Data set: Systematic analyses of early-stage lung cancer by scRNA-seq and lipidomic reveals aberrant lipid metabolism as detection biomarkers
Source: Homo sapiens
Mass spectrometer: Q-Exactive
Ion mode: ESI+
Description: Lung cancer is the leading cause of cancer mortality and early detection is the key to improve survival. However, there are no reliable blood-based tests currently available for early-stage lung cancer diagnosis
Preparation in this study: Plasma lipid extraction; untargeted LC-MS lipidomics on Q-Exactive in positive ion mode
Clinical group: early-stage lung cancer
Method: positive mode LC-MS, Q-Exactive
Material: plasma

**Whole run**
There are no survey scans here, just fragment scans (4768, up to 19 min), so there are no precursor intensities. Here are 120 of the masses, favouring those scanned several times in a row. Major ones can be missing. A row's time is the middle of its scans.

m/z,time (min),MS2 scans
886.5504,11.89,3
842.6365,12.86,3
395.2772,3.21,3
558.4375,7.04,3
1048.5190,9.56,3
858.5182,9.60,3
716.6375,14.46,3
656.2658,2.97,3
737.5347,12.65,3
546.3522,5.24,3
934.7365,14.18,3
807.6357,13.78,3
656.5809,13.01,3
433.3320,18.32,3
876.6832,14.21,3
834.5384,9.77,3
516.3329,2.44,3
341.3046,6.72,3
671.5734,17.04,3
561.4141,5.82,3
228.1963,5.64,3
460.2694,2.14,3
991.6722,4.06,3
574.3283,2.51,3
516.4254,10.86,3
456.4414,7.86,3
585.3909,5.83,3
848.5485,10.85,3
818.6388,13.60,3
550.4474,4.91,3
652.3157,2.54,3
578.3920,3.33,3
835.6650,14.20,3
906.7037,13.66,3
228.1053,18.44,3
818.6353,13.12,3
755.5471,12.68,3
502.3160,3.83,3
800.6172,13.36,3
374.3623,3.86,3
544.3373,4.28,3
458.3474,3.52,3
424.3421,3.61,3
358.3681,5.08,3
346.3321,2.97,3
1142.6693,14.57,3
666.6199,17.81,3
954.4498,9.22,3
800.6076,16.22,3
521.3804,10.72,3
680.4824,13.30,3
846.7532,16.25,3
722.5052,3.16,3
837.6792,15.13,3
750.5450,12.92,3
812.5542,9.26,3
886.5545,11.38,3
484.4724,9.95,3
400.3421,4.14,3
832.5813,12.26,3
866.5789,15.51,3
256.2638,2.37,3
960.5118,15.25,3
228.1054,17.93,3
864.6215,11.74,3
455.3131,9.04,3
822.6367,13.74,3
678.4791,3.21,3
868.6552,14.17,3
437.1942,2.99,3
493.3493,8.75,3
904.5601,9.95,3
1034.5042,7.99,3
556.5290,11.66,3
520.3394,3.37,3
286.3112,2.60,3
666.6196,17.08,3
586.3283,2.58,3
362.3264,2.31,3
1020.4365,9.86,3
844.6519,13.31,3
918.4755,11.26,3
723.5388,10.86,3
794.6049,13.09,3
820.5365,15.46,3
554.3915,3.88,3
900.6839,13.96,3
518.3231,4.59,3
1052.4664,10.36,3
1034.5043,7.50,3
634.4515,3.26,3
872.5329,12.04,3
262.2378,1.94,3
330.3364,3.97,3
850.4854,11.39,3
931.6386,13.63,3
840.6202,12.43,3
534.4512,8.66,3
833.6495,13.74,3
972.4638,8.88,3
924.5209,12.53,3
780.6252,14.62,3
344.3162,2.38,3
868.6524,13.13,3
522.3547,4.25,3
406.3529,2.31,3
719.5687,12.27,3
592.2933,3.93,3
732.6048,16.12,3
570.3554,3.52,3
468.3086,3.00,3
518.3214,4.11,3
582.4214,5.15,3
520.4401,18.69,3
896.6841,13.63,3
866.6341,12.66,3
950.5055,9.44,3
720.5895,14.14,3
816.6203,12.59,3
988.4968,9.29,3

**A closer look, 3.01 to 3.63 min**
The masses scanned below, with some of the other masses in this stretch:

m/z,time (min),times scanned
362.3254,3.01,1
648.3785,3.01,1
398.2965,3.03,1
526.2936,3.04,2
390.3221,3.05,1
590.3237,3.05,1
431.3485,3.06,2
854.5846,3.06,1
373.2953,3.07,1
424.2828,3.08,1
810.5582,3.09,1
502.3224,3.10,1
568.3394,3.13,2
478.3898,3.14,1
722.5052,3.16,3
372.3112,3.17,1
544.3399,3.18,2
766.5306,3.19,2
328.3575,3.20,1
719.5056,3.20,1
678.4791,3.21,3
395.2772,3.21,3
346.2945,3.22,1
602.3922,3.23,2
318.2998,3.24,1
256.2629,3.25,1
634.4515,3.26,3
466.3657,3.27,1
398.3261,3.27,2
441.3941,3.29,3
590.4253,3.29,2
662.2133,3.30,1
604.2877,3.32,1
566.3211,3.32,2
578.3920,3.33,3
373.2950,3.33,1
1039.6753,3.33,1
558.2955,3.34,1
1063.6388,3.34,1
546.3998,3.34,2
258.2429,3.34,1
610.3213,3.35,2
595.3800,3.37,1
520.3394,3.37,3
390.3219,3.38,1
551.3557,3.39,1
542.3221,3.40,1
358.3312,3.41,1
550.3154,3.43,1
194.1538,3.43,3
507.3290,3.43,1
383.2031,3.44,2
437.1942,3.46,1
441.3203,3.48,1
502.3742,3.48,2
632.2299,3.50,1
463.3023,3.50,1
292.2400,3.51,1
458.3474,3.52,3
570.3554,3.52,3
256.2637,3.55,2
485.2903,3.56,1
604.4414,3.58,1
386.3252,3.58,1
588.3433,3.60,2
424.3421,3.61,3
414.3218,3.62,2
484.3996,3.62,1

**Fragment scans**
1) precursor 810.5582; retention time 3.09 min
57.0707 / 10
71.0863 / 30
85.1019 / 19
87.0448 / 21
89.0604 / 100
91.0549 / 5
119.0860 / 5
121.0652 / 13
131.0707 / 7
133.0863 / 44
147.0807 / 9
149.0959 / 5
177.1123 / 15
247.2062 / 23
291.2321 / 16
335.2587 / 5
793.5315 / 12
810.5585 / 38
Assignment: C41H80NO14+; most likely C41H76O14 as [M+NH4]+. No structure assigned. (p = 0.94). Class: Phenol ethers.
Ranked candidates for C41H76O14 [M+NH4]+:
- CCCCCCCCCc1ccc(OCCOCCOCCOCCOCCOCCOCCOCCOCCOCCOCCOCCOCCO)cc1 (46%)
- CCCCCCC(C)(C)c1ccc(OCCOCCOCCOCCOCCOCCOCCOCCOCCOCCOCCOCCOCCO)cc1 (7%)
- CCC(C)CCC(CC)c1ccc(OCCOCCOCCOCCOCCOCCOCCOCCOCCOCCOCCOCCOCCO)cc1 (5%)
- CCCCCC(C)(CC)c1ccc(OCCOCCOCCOCCOCCOCCOCCOCCOCCOCCOCCOCCOCCO)cc1 (4%)
- not listed (38%)
Peak assignments:
- 57.0707 C4H9+
- 71.0863 C5H11+
- 85.1019 C6H13+
- 87.0448 C4H7O2+
- 89.0604 C4H9O2+
- 91.0549 C7H7+
- 119.0860 C9H11+
- 121.0652 C8H9O+
- 131.0707 C6H11O3+
- 133.0863 C6H13O3+
- 147.0807 C10H11O+
- 149.0959 C10H13O+
- 177.1123 C8H17O4+
- 247.2062 C17H27O+
- 291.2321 C19H31O2+
- 335.2587 C21H35O3+
- 793.5315 C41H77O14+ (loss of NH3)
- 810.5585 C41H80NO14+ (precursor)

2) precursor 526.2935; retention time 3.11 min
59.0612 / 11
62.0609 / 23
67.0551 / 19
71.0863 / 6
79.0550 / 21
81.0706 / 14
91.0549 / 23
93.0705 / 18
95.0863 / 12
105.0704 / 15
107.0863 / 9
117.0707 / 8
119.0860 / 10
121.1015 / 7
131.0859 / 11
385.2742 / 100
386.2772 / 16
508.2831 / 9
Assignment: Fragments are those of a lysophosphatidylethanolamine. Mass fits LPE 22:6, C27H44NO7P, as [M+H]+.
Peak assignments:
- 62.0609 C2H8NO+
- 67.0551 C5H7+
- 71.0863 C5H11+
- 79.0550 C6H7+
- 81.0706 C6H9+
- 91.0549 C7H7+
- 93.0705 C7H9+
- 95.0863 C7H11+
- 105.0704 C8H9+
- 107.0863 C8H11+
- 117.0707 C9H9+
- 119.0860 C9H11+
- 121.1015 C9H13+
- 131.0859 C10H11+
- 508.2831 C27H43NO6P+ (loss of H2O)

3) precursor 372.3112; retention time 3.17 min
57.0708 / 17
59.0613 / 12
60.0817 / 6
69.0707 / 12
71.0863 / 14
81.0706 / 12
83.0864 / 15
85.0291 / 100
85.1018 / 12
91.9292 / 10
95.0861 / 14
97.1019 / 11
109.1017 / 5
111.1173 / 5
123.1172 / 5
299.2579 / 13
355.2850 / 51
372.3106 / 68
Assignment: Ion formula C21H42NO4+; adduct and structure open. (p = 0.98). Class: Fatty Acyls.
Peak assignments:
- 57.0708 C4H9+
- 60.0817 C3H10N+
- 69.0707 C5H9+
- 71.0863 C5H11+
- 81.0706 C6H9+
- 83.0864 C6H11+
- 85.0291 C4H5O2+
- 85.1018 C6H13+
- 95.0861 C7H11+
- 97.1019 C7H13+
- 109.1017 C8H13+
- 111.1173 C8H15+
- 123.1172 C9H15+
- 299.2579 C18H35O3+ (loss of C3H7NO)
- 355.2850 C21H39O4+ (loss of NH3)
- 372.3106 C21H42NO4+ (precursor)

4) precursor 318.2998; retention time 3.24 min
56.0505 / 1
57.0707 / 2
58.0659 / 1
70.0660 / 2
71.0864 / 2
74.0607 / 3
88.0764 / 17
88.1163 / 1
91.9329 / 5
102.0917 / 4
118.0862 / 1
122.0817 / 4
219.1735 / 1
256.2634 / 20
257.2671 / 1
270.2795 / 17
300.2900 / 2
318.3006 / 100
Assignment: Ion formula C18H40NO3+; adduct and structure open. (p = 0.95).
Ranked candidates for C18H39NO3 [M+H]+:
- N,N-bis(2-hydroxyethyl)tetradecan-1-amine oxide, CCCCCCCCCCCCCC[N+]([O-])(CCO)CCO (26%)
- not listed (74%)
Peak assignments:
- 56.0505 C3H6N+
- 57.0707 C4H9+
- 58.0659 C3H8N+
- 70.0660 C4H8N+
- 71.0864 C5H11+
- 74.0607 C3H8NO+
- 88.0764 C4H10NO+
- 102.0917 C5H12NO+
- 118.0862 C5H12NO2+
- 122.0817 C4H12NO3+
- 256.2634 C16H34NO+ (loss of C2H6O2)
- 270.2795 C17H36NO+ (loss of CH4O2)
- 300.2900 C18H38NO2+ (loss of H2O)
- 318.3006 C18H40NO3+ (precursor)

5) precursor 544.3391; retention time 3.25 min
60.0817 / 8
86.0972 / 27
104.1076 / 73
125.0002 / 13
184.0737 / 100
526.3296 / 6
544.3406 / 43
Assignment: Lipid: LPC 20:4 (C28H50NO7P, [M+H]+).
Peak assignments:
- 60.0817 C3H10N+
- 86.0972 C5H12N+
- 104.1076 C5H14NO+
- 125.0002 C2H6O4P+
- 184.0737 C5H15NO4P+
- 526.3296 C28H49NO6P+ (loss of H2O)
- 544.3406 C28H51NO7P+ (precursor)

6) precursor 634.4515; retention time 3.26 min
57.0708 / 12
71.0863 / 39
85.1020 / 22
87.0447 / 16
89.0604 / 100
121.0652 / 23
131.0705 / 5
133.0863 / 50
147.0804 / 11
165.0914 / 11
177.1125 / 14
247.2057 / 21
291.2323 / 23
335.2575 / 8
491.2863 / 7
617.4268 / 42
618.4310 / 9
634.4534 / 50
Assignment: Level 2: Nonoxynol-9 | C33H60O10 | [M+NH4]+ | CCCCCCCCCc1ccc(OCCOCCOCCOCCOCCOCCOCCOCCOCCO)cc1.
Peak assignments:
- 57.0708 C4H9+
- 71.0863 C5H11+
- 85.1020 C6H13+
- 87.0447 C4H7O2+
- 89.0604 C4H9O2+
- 121.0652 C8H9O+
- 131.0705 C6H11O3+
- 133.0863 C6H13O3+
- 147.0804 C10H11O+
- 165.0914 C10H13O2+
- 177.1125 C8H17O4+
- 247.2057 C17H27O+
- 291.2323 C19H31O2+
- 335.2575 C21H35O3+
- 491.2863 C24H43O10+
- 617.4268 C33H61O10+ (loss of NH3)
- 634.4534 C33H64NO10+ (precursor)

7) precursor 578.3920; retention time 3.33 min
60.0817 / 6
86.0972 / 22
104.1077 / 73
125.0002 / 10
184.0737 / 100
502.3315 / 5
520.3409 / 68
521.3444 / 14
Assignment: Small ions: 104.1077 C5H14NO+, 86.0972 C5H12N+, 60.0817 C3H10N+. Often a marker: 104.1077 (choline); isomers are possible.

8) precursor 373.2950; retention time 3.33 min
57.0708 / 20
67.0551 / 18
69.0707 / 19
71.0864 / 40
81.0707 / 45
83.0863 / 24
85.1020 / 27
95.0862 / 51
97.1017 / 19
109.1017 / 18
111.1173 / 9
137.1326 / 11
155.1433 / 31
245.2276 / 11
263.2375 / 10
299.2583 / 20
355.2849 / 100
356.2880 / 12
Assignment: Lipid MG 18:1;O (C21H40O5, [M+H]+); chains and positions are not fixed. (p = 0.91).
Peak assignments:
- 57.0708 C4H9+
- 67.0551 C5H7+
- 69.0707 C5H9+
- 71.0864 C5H11+
- 81.0707 C6H9+
- 83.0863 C6H11+
- 85.1020 C6H13+
- 95.0862 C7H11+
- 97.1017 C7H13+
- 109.1017 C8H13+
- 111.1173 C8H15+
- 137.1326 C10H17+
- 155.1433 C10H19O+
- 245.2276 C18H29+
- 263.2375 C18H31O+
- 299.2583 C18H35O3+ (loss of C3H6O2)
- 355.2849 C21H39O4+ (loss of H2O)

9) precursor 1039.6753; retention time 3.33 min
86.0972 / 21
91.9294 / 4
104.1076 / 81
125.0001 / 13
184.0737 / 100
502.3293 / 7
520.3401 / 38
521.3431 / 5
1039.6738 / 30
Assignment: Best ion formula, uncertain: C52H101N2O14P2+. (p = 0.84).
Peak assignments:
- 86.0972 C5H12N+
- 104.1076 C5H14NO+
- 184.0737 C5H15NO4P+
- 1039.6738 C52H101N2O14P2+ (precursor)

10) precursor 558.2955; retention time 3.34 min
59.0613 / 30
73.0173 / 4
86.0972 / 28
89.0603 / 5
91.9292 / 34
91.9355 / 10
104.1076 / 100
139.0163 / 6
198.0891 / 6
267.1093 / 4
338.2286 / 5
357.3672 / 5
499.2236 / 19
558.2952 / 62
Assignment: Best ion formula, uncertain: C26H50KNO7P+. Another ion of the same compound would help confirm this. (p = 0.79).
Peak assignments:
- 86.0972 C5H12N+
- 104.1076 C5H14NO+
- 499.2236 C23H41KO7P+ (loss of C3H9N)
- 558.2952 C26H50KNO7P+ (precursor)

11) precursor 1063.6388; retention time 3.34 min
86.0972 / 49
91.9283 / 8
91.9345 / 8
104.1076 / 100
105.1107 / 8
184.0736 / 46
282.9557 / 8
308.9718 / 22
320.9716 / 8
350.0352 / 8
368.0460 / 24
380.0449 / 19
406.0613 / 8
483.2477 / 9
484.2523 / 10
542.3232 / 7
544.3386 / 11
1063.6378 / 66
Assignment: Small ions: 104.1076 C5H14NO+, 86.0972 C5H12N+. Often a marker: 104.1076 (choline); isomers are possible.

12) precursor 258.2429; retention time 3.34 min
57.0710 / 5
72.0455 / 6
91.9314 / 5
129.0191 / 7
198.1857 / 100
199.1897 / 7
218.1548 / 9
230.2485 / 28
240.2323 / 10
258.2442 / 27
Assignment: C15H32NO2+; most likely C15H31NO2 as [M+H]+. No structure assigned. (p = 0.96).
Peak assignments:
- 57.0710 C4H9+
- 72.0455 C3H6NO+
- 198.1857 C12H24NO+ (loss of C3H8O)
- 230.2485 C14H32NO+ (loss of CO)
- 240.2323 C15H30NO+ (loss of H2O)
- 258.2442 C15H32NO2+ (precursor)

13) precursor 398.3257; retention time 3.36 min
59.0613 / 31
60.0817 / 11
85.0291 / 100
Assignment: Ion formula C23H44NO4+; adduct and structure open. (p = 1.00). Class: Fatty Acyls.
Peak assignments:
- 60.0817 C3H10N+
- 85.0291 C4H5O2+

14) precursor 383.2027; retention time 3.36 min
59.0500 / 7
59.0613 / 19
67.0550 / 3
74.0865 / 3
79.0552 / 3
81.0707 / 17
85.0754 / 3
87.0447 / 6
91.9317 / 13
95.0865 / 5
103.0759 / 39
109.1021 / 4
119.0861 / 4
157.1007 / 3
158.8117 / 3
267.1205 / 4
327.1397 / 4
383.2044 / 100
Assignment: Tentatively Tributyl citrate, CCCCOC(=O)CC(O)(CC(=O)OCCCC)C(=O)OCCCC (C18H32O7, [M+Na]+). Another ion of the same compound would help confirm this. (p = 0.59).
Peak assignments:
- 59.0500 C3H7O+
- 67.0550 C5H7+
- 79.0552 C6H7+
- 81.0707 C6H9+
- 87.0447 C4H7O2+
- 95.0865 C7H11+
- 103.0759 C5H11O2+
- 109.1021 C8H13+
- 119.0861 C9H11+
- 267.1205 C12H20NaO5+
- 383.2044 C18H32NaO7+ (precursor)

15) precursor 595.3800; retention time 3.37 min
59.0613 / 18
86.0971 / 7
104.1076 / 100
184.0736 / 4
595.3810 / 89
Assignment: Best ion formula, uncertain: C31H56NaO9+. Another ion of the same compound would help confirm this. Much of the strong signal is not assigned to this ion.

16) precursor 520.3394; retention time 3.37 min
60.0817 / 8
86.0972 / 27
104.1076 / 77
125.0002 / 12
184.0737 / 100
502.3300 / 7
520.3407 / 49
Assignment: LPC 18:2, C26H50NO7P, [M+H]+; lysophosphatidylcholine by its class-specific fragments.
Peak assignments:
- 60.0817 C3H10N+
- 86.0972 C5H12N+
- 104.1076 C5H14NO+
- 125.0002 C2H6O4P+
- 184.0737 C5H15NO4P+
- 502.3300 C26H49NO6P+ (loss of H2O)
- 520.3407 C26H51NO7P+ (precursor)

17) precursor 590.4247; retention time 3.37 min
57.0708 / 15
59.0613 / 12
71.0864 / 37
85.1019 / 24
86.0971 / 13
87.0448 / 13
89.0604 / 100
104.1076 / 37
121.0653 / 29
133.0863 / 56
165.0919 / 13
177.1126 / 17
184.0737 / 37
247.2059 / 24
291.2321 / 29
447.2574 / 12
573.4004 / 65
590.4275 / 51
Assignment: Mass differences fit NH3 to 573.4004. Candidate ion formulas, none certain: C31H60NO9+ 0.66; C27H56N7O7+ 0.14. Assuming C31H60NO9+: assigned ions: 573.4004 C31H57O9+, 447.2574 C22H39O9+, 291.2321 C19H31O2+, 247.2059 C17H27O+, 165.0919 C10H13O2+, 121.0653 C8H9O+, 87.0448 C4H7O2+, 85.1019 C6H13+, 71.0864 C5H11+, 57.0708 C4H9+.

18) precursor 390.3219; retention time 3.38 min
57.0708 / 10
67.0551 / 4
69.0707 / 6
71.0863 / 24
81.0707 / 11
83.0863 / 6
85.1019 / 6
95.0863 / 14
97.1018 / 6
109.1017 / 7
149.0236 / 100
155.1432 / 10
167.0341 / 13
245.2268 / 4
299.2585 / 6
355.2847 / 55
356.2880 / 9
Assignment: Comes out with scan 8, and together they fit one molecule, C21H40O5, as [M+H]+ there and [M+NH4]+ here. So this ion is probably C21H44NO5+.
Peak assignments:
- 57.0708 C4H9+
- 67.0551 C5H7+
- 69.0707 C5H9+
- 71.0863 C5H11+
- 81.0707 C6H9+
- 83.0863 C6H11+
- 85.1019 C6H13+
- 95.0863 C7H11+
- 97.1018 C7H13+
- 109.1017 C8H13+
- 155.1432 C10H19O+
- 245.2268 C18H29+
- 299.2585 C18H35O3+ (loss of C3H9NO2)
- 355.2847 C21H39O4+ (loss of H2O + NH3)

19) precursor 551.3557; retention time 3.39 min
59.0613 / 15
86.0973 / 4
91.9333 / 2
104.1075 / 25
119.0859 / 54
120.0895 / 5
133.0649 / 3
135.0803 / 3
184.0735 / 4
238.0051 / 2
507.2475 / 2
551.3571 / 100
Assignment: C29H52NaO8+; most likely C29H52O8 as [M+Na]+. No structure assigned. Another ion of the same compound would help confirm this. (p = 0.75).
Peak assignments:
- 119.0859 C9H11+
- 133.0649 C9H9O+
- 135.0803 C9H11O+
- 551.3571 C29H52NaO8+ (precursor)

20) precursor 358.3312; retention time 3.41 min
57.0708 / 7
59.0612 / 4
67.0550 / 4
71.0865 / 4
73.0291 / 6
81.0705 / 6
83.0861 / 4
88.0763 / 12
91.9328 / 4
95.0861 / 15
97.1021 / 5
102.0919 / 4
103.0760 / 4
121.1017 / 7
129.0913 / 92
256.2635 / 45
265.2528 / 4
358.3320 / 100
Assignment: Best ion formula, uncertain: C21H44NO3+. The call may need more than this one scan. (p = 0.70).
Peak assignments:
- 57.0708 C4H9+
- 67.0550 C5H7+
- 71.0865 C5H11+
- 73.0291 C3H5O2+
- 81.0705 C6H9+
- 83.0861 C6H11+
- 95.0861 C7H11+
- 97.1021 C7H13+
- 103.0760 C5H11O2+
- 121.1017 C9H13+
- 129.0913 C7H13O2+
- 256.2635 C16H34NO+
- 265.2528 C18H33O+
- 358.3320 C21H44NO3+ (precursor)

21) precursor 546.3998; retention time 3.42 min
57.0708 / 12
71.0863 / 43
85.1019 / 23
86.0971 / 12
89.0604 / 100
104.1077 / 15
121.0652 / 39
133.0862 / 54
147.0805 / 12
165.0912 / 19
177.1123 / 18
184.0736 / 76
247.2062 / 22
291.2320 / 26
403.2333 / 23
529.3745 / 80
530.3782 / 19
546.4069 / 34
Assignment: Elutes with scan 19, and the two masses fit one molecule, C29H52O8, as [M+Na]+ there and [M+NH4]+ here. Without that clue: Mass differences fit NH3 to 529.3745. Small ions: 104.1077 C5H14NO+, 89.0604 C4H9O2+, 86.0971 C5H12N+, 85.1019 C6H13+, 71.0863 C5H11+, 57.0708 C4H9+. Often a marker: 89.0604 (polyethylene glycol unit); isomers are possible.

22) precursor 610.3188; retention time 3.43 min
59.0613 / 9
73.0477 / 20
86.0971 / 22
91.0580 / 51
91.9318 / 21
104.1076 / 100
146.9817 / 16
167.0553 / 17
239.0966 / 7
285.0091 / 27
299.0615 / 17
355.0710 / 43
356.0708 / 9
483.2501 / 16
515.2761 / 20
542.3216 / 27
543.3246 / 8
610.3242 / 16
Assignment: Small ions: 104.1076 C5H14NO+, 86.0971 C5H12N+, 59.0613 C2H7N2+. Often a marker: 104.1076 (choline), 86.0971 (leucine or isoleucine immonium); isomers are possible.

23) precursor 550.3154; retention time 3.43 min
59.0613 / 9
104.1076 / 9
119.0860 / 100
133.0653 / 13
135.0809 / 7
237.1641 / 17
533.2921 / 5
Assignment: Small ions: 119.0860 C9H11+, 104.1076 C5H14NO+, 59.0613 C2H7N2+. Candidate ion formulas, none certain: C25H48N3O8S+ 0.17.

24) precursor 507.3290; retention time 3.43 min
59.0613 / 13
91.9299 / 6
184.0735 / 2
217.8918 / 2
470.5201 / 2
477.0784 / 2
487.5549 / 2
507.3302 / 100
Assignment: Ion formula C27H48NaO7+; adduct and structure open. Another ion of the same compound would help confirm this.

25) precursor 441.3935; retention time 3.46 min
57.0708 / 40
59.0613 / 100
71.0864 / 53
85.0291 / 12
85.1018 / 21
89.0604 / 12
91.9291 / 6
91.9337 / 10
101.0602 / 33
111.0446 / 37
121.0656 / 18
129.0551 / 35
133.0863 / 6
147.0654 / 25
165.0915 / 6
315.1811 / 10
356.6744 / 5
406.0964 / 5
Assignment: C27H53O4+; most likely C27H52O4 as [M+H]+. No structure assigned. (p = 0.88). Class: Fatty Acyls.
Ranked candidates for C27H52O4 [M+H]+:
- CCCCCCCCCCCCCOC(=O)CCCCC(=O)OCCCCCCCC (in silico) (14%)
- not listed (86%)
Peak assignments:
- 57.0708 C4H9+
- 71.0864 C5H11+
- 85.0291 C4H5O2+
- 85.1018 C6H13+
- 101.0602 C5H9O2+
- 111.0446 C6H7O2+
- 121.0656 C8H9O+
- 129.0551 C6H9O3+
- 147.0654 C6H11O4+
- 165.0915 C10H13O2+

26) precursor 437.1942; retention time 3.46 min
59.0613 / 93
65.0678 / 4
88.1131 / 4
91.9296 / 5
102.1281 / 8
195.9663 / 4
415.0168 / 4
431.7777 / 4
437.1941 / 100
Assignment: Small ions: 102.1281 C6H16N+, 59.0613 C2H7N2+.

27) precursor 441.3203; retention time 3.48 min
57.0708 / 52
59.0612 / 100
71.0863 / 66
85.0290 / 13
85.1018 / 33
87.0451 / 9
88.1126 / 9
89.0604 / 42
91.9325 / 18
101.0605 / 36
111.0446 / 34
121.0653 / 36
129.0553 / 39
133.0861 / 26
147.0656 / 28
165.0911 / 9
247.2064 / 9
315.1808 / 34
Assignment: Ion formula C25H45O6+; adduct and structure open. (p = 0.99). Class: Benzene and substituted derivatives.
Peak assignments:
- 57.0708 C4H9+
- 71.0863 C5H11+
- 85.0290 C4H5O2+
- 85.1018 C6H13+
- 87.0451 C4H7O2+
- 101.0605 C5H9O2+
- 111.0446 C6H7O2+
- 121.0653 C8H9O+
- 129.0553 C6H9O3+
- 147.0656 C6H11O4+
- 165.0911 C10H13O2+
- 247.2064 C17H27O+
- 315.1808 C16H27O6+

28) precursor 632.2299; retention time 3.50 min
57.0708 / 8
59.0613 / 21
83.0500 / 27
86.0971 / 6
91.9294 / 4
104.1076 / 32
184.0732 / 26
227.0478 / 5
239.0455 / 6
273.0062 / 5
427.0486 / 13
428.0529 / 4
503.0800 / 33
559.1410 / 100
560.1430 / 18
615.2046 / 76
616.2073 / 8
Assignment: Mass differences fit NH3 to 615.2046. Candidate ion formulas, none certain: C26H38N3O15+ 0.54. Assuming C26H38N3O15+: fragments: 615.2046 C26H35N2O15+, 559.1410 C22H27N2O15+, 503.0800 C18H19N2O15+, 427.0486 C12H15N2O15+, 239.0455 C13H7N2O3+, 227.0478 C12H7N2O3+, 104.1076 C5H14NO+, 86.0971 C5H12N+, 83.0500 C5H7O+, 59.0613 C2H7N2+, 57.0708 C4H9+.

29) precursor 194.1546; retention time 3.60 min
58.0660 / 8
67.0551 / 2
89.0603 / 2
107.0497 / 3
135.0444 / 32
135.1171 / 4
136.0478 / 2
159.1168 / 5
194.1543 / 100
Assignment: C12H20NO+; most likely C12H19NO as [M+H]+. No structure assigned.

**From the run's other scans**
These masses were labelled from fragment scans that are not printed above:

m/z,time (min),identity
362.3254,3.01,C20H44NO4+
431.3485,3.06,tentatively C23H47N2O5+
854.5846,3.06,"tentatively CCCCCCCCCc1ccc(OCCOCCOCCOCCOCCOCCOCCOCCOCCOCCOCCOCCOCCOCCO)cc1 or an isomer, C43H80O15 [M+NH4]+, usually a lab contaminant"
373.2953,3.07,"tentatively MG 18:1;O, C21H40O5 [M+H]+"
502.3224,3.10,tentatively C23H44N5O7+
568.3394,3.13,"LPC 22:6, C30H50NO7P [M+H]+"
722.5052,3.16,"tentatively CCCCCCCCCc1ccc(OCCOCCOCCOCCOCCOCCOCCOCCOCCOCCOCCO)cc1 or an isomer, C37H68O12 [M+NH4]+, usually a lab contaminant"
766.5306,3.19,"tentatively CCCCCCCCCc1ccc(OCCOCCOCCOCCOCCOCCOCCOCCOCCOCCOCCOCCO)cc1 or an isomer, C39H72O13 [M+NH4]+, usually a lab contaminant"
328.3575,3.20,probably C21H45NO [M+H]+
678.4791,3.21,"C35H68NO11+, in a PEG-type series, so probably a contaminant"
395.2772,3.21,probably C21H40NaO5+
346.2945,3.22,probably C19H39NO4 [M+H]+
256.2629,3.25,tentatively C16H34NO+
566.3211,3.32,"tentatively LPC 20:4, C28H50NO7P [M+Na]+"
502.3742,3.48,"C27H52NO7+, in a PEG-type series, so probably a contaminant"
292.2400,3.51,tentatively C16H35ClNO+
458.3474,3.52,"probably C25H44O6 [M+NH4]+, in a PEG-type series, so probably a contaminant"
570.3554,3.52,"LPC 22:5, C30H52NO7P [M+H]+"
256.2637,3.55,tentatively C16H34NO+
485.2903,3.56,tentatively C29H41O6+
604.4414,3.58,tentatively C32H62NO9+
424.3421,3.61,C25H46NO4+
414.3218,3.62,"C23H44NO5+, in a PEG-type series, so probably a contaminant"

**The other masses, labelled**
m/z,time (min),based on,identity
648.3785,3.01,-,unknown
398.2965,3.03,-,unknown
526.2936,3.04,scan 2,"LPE 22:6, C27H44NO7P [M+H]+"
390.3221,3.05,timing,probably [M+NH4]+ of the molecule that gives 373.2953 (tentatively MG 18:1;O)
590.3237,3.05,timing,probably [M+Na]+ of the molecule that gives 568.3394 (LPC 22:6)
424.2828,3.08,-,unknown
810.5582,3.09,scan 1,"probably C41H76O14 [M+NH4]+, in a PEG-type series, so probably a contaminant"
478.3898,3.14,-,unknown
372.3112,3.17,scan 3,C21H42NO4+
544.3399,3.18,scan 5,"LPC 20:4, C28H50NO7P [M+H]+"
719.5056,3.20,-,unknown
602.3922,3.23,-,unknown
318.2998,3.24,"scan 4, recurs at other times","C18H40NO3+ (perhaps background, or a peak's tail)"
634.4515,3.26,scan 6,"putatively Nonoxynol-9, C33H60O10 [M+NH4]+, usually a lab contaminant"
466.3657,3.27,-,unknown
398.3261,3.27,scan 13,C23H44NO4+
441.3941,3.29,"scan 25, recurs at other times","probably C27H52O4 [M+H]+ (perhaps background, or a peak's tail)"
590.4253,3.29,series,"likely a PEG-type polymer or detergent, one of a series with steps of C2H4O"
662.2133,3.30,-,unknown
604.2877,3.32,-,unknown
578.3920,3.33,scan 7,unknown
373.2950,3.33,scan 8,"MG 18:1;O, C21H40O5 [M+H]+"
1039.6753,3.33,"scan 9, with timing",probably [2M+H]+ of the molecule that gives 520.3394 (LPC 18:2)
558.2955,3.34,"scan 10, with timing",probably [M+K]+ of the molecule that gives 520.3394 (LPC 18:2)
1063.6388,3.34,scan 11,unknown
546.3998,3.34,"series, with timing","probably [M+NH4]+ of the molecule that gives 551.3557 (C29H52O8), in a PEG-type series, so probably a contaminant"
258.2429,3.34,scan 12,probably C15H31NO2 [M+H]+
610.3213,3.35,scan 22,unknown
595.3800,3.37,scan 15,"tentatively C31H56NaO9+ (the spectrum may be mixed), in a PEG-type series, so probably a contaminant"
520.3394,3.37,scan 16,"LPC 18:2, C26H50NO7P [M+H]+"
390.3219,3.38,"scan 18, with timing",probably [M+NH4]+ of the molecule that gives 373.2950 (MG 18:1;O)
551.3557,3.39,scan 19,"probably C29H52O8 [M+Na]+, in a PEG-type series, so probably a contaminant"
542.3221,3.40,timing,probably [M+Na]+ of the molecule that gives 520.3394 (LPC 18:2)
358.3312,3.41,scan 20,tentatively C21H44NO3+
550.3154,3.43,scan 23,unknown
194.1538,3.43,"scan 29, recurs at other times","probably C12H19NO [M+H]+ (perhaps background, or a peak's tail)"
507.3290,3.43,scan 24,"probably C27H48NaO7+, in a PEG-type series, so probably a contaminant"
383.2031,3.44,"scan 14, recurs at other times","tentatively Tributyl citrate, C18H32O7 [M+Na]+, usually a lab contaminant (perhaps background, or a peak's tail)"
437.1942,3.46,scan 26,unknown
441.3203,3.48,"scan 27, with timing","probably [M+H]+ of the molecule that gives 458.3474 (C25H44O6), in a PEG-type series, so probably a contaminant"
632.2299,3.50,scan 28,unknown
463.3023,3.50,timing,"probably [M+Na]+ of the molecule that gives 458.3474 (C25H44O6), in a PEG-type series, so probably a contaminant"
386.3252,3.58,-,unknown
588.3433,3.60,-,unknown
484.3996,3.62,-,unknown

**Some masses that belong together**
- At 3.07 min, 2 masses probably come from one molecule, tentatively MG 18:1;O (C21H40O5): 373.2953 [M+H]+ and 390.3221 [M+NH4]+.
- At 3.13 min, 2 masses probably come from one molecule, LPC 22:6 (C30H50NO7P): 568.3394 [M+H]+ and 590.3237 [M+Na]+.
- At 3.33 min, 2 masses probably come from one molecule, MG 18:1;O (C21H40O5): 373.2950 [M+H]+ and 390.3219 [M+NH4]+.
- At 3.37 min, 4 masses probably come from one molecule, LPC 18:2 (C26H50NO7P): 520.3394 [M+H]+, 542.3221 [M+Na]+, 558.2955 [M+K]+ and 1039.6753 [2M+H]+.
- At 3.39 min, 2 masses probably come from one molecule, C29H52O8, in a PEG-type series, so probably a contaminant: 551.3557 [M+Na]+ and 546.3998 [M+NH4]+.
- At 3.52 min, 3 masses probably come from one molecule, C25H44O6, in a PEG-type series, so probably a contaminant: 458.3474 [M+NH4]+, 441.3203 [M+H]+ and 463.3023 [M+Na]+.